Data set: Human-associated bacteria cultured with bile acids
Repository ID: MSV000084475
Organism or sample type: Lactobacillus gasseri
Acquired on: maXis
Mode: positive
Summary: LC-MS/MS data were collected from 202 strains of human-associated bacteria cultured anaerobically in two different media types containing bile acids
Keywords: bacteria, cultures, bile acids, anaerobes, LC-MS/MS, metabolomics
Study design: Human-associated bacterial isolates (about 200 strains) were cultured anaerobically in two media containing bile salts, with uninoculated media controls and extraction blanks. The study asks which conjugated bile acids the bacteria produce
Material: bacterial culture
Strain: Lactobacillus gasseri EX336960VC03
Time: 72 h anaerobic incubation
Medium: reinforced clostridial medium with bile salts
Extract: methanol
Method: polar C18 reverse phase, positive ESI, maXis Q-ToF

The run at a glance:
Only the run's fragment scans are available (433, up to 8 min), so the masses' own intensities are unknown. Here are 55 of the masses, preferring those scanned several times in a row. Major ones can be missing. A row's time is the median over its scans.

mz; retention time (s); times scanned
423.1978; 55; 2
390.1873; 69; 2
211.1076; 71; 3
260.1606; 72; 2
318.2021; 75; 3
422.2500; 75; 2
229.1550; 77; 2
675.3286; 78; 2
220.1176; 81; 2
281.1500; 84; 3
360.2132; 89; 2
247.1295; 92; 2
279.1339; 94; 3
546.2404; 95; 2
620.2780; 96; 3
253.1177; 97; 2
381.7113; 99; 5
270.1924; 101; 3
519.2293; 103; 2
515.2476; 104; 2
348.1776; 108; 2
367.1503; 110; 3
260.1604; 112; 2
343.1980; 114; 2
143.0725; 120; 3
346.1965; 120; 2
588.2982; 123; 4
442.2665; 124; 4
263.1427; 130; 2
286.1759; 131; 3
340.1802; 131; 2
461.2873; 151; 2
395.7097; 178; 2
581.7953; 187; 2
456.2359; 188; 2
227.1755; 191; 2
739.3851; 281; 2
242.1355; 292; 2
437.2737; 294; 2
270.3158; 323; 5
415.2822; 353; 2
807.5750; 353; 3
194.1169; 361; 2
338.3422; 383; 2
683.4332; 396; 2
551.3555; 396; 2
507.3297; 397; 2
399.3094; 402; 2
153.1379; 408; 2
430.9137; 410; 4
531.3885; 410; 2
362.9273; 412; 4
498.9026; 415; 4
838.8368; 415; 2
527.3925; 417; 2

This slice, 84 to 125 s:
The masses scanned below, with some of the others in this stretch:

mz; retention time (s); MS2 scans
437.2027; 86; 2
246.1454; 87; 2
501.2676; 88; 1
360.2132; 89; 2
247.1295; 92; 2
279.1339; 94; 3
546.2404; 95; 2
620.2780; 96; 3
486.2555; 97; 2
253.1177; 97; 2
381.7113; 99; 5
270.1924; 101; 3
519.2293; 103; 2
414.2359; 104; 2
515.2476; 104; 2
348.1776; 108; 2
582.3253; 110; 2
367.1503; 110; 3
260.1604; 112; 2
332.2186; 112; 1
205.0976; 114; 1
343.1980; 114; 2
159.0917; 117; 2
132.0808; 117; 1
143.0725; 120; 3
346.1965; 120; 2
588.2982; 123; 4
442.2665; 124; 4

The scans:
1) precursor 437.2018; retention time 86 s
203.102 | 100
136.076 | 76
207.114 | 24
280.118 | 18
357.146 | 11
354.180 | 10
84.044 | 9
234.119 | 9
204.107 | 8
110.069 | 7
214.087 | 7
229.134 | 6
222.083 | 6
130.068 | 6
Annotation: Ion C20H29N4O7+, likely [M+H]+ of C20H28N4O7; structure open. Confidence 0.93. Likely class: Polypeptides.
Peaks:
- m/z 357.146 C19H21N2O5+
- m/z 280.118 C14H18NO5+
- m/z 229.134 C14H17N2O+
- m/z 214.087 C13H12NO2+
- m/z 207.114 C11H15N2O2+
- m/z 203.102 C8H15N2O4+
- m/z 136.076 C8H10NO+
- m/z 84.044 C4H6NO+

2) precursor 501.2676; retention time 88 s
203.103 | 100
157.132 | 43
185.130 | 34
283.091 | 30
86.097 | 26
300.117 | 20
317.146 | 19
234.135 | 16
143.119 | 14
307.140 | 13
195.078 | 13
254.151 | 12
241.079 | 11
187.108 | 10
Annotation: Ion C21H37N6O8+, likely [M+H]+ of C21H36N6O8; structure open. Confidence 0.94. Likely class: Polypeptides.
Ranked candidates for C21H36N6O8 [M+H]+:
- CC(C)CC(NC(=O)C(C)N)C(=O)NC(CC(N)=O)C(=O)N1CCCC1C(=O)NC(CO)C(=O)O (in silico), p=0.10
- not listed, p=0.90
Peaks:
- m/z 317.146 C12H21N4O6+
- m/z 300.117 C7H18N5O8+
- m/z 234.135 C11H16N5O+
- m/z 195.078 C12H9N3+•
- m/z 187.108 C8H15N2O3+
- m/z 86.097 C5H12N+

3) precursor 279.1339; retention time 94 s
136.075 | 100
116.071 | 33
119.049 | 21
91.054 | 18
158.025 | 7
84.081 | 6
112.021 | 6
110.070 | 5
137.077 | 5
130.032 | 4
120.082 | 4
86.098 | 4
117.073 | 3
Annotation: Level 3: C14H18N2O4 | [M+H]+ | tyrosyl-proline or isomer | NC(Cc1ccc(O)cc1)C(=O)N1CCCC1C(=O)O. Compound class: Organic acids and derivatives / Carboxylic acids and derivatives.
Peaks:
- m/z 136.075 C8H10NO+
- m/z 119.049 C8H7O+
- m/z 116.071 C5H10NO2+
- m/z 91.054 C7H7+
- m/z 84.081 C5H10N+

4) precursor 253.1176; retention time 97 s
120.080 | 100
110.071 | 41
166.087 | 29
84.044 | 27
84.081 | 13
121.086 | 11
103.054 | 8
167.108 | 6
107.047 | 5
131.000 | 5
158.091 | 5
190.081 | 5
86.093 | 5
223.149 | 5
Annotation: Ion C12H17N2O4+, likely [M+H]+ of C12H16N2O4; structure open. Confidence 0.98. Likely class: Carboxylic acids and derivatives.
Ranked candidates for C12H16N2O4 [M+H]+:
- Ser-phe, NC(CO)C(=O)NC(Cc1ccccc1)C(=O)O, p=0.15
- H-Phe-Ser-OH, NC(Cc1ccccc1)C(=O)NC(CO)C(=O)O, p=0.05
- not listed, p=0.80
Peaks:
- m/z 120.080 C8H10N+
- m/z 103.054 C8H7+
- m/z 84.081 C5H10N+
- m/z 84.044 C4H6NO+

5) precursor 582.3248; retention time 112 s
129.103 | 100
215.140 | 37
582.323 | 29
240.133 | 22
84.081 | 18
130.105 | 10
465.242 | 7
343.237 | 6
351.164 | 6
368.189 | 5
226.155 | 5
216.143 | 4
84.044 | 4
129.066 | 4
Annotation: Ion C26H44N7O8+, likely [M+H]+ of C26H43N7O8; structure open. Confidence 0.97. Likely class: Polypeptides.
Peaks:
- m/z 582.323 C26H44N7O8+ precursor
- m/z 368.189 C11H26N7O7+
- m/z 343.237 C21H31N2O2+
- m/z 240.133 C11H18N3O3+
- m/z 226.155 C11H20N3O2+
- m/z 215.140 C10H19N2O3+
- m/z 129.103 C6H13N2O+
- m/z 84.081 C5H10N+

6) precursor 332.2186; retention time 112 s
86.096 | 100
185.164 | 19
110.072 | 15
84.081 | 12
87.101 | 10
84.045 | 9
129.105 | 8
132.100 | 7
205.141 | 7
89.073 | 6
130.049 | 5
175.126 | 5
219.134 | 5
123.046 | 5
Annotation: Ion formula C15H30N3O5+; adduct and structure open. Confidence 0.97.
Ranked candidates for C15H29N3O5 [M+H]+:
- Leu-Ser-Leu, CC(C)CC(N)C(=O)NC(CO)C(=O)NC(CC(C)C)C(=O)O, p=0.05
- Ile-Ser-Ile, CCC(C)C(N)C(=O)NC(CO)C(=O)NC(C(=O)O)C(C)CC, p=0.04
- Marimastat, CNC(=O)C(NC(=O)C(CC(C)C)C(O)C(=O)NO)C(C)(C)C, p=0.03
- not listed, p=0.88
Peaks:
- m/z 219.134 C9H19N2O4+
- m/z 185.164 C10H21N2O+
- m/z 130.049 C5H8NO3+
- m/z 110.072 C5H8N3+
- m/z 86.096 C5H12N+
- m/z 84.081 C5H10N+
- m/z 84.045 C4H6NO+

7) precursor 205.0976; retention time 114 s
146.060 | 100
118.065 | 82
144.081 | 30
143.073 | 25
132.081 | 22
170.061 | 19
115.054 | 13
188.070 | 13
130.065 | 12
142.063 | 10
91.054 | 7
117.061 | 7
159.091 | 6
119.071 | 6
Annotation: Tryptophan, C11H12N2O2, [M+H]+, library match (level 2). SMILES NC(Cc1c[nH]c2ccccc12)C(=O)O.
Peaks:
- m/z 188.070 C11H10NO2+ (NH3 lost)
- m/z 170.061 C11H8NO+ (H2O + NH3 lost)
- m/z 159.091 C10H11N2+ tryptophan immonium
- m/z 146.060 C9H8NO+ (C2H5NO lost)
- m/z 144.081 C10H10N+ (CH3NO2 lost)
- m/z 143.073 C10H9N+•
- m/z 132.081 C9H10N+ (*Cc1c[nH]c2ccccc12)
- m/z 130.065 C9H8N+ indolylmethyl (quinolinium)
- m/z 118.065 C8H8N+ (*c1c[nH]c2ccccc12)
- m/z 115.054 C9H7+ (C2H6N2O2 lost)
- m/z 91.054 C7H7+

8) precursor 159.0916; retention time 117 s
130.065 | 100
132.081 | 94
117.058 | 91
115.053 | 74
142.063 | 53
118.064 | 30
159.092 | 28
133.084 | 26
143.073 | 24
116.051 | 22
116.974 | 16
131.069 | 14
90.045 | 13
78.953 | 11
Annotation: Ion formula C10H11N2+; adduct and structure open. Confidence 1.00. Likely class: Indoles and derivatives.
Peaks:
- m/z 159.092 C10H11N2+ precursor
- m/z 143.073 C10H9N+•
- m/z 132.081 C9H10N+ (HCN lost)
- m/z 130.065 C9H8N+ (CH3N lost)
- m/z 118.064 C8H8N+ (C2H3N lost)
- m/z 117.058 C8H7N+•
- m/z 115.053 C9H7+ (CH4N2 lost)
- m/z 90.045 C7H6+•

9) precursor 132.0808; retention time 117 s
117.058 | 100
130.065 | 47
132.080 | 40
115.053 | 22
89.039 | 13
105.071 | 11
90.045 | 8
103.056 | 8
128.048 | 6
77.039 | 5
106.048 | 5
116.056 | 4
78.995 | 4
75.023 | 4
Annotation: Ion formula C9H10N+; adduct and structure open. Possibly formed in the source. Confidence 1.00.
Peaks:
- m/z 132.080 C9H10N+ precursor
- m/z 117.058 C8H7N+•
- m/z 115.053 C9H7+ (NH3 lost)
- m/z 89.039 C7H5+ (C2H5N lost)
- m/z 77.039 C6H5+ (C3H5N lost)

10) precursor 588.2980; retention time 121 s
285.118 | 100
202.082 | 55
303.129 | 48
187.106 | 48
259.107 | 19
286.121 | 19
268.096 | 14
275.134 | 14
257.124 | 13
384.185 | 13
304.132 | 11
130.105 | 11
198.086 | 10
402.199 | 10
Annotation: Ion C24H42N7O10+, likely [M+H]+ of C24H41N7O10; structure open. Confidence 0.91. Likely class: Carboxylic acids and derivatives.
Peaks:
- m/z 402.199 C16H28N5O7+
- m/z 268.096 C16H14NO3+
- m/z 259.107 C14H15N2O3+
- m/z 202.082 C7H12N3O4+

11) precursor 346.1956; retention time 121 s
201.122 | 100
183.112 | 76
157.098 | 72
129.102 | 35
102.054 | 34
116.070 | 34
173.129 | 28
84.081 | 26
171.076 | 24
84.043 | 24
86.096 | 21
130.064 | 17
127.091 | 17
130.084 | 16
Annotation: Ion C15H28N3O6+, likely [M+H]+ of C15H27N3O6; structure open. Confidence 0.93.
Peaks:
- m/z 201.122 C9H17N2O3+
- m/z 183.112 C9H15N2O2+
- m/z 173.129 C8H17N2O2+
- m/z 171.076 C7H11N2O3+
- m/z 157.098 C7H13N2O2+
- m/z 129.102 C6H13N2O+
- m/z 102.054 C4H8NO2+
- m/z 86.096 C5H12N+
- m/z 84.081 C5H10N+
- m/z 84.043 C4H6NO+

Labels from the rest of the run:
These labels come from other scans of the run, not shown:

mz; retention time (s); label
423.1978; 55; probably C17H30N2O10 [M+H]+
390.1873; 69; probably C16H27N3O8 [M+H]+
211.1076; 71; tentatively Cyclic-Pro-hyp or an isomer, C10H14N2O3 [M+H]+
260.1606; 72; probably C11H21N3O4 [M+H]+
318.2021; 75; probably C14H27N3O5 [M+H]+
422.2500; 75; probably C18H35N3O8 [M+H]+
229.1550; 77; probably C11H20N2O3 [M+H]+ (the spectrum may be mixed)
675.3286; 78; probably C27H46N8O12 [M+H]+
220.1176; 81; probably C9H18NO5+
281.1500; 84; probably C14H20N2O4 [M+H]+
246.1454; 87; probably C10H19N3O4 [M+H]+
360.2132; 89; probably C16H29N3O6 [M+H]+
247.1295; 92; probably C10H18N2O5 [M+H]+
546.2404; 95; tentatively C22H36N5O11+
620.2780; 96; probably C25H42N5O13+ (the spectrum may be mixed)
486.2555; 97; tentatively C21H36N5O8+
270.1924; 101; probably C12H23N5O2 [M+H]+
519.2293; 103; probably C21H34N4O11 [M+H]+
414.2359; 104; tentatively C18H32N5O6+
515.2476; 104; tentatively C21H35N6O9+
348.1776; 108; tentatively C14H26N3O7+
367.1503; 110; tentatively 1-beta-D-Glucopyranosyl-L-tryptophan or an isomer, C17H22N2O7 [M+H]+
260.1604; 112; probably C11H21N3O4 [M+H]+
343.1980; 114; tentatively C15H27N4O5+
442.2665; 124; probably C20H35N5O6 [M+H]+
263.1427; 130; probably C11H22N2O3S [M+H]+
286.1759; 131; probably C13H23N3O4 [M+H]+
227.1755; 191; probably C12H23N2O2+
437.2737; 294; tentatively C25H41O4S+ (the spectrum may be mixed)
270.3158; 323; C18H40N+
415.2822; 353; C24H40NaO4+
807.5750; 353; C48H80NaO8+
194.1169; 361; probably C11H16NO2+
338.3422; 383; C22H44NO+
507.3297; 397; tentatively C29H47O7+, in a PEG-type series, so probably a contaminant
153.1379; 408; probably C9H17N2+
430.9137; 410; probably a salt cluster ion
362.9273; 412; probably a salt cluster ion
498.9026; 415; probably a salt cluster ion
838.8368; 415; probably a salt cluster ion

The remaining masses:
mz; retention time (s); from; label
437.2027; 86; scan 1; probably C20H28N4O7 [M+H]+
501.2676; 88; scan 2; probably C21H36N6O8 [M+H]+
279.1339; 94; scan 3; tentatively tyrosyl-proline or an isomer, C14H18N2O4 [M+H]+
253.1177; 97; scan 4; probably C12H16N2O4 [M+H]+
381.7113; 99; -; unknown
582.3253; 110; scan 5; probably C26H43N7O8 [M+H]+
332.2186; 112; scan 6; C15H30N3O5+
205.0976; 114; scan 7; putatively Tryptophan, C11H12N2O2 [M+H]+
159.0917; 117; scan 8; C10H11N2+
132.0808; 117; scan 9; C9H10N+
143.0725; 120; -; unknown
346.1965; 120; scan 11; probably C15H27N3O6 [M+H]+
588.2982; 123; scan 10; probably C24H41N7O10 [M+H]+
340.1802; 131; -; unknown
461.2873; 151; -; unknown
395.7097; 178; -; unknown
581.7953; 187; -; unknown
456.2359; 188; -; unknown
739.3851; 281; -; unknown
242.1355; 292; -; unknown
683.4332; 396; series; probably an ethoxylated polymer, in a series 44.026 Da apart in neutral mass
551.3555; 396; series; probably an ethoxylated polymer, in a series 44.026 Da apart in neutral mass
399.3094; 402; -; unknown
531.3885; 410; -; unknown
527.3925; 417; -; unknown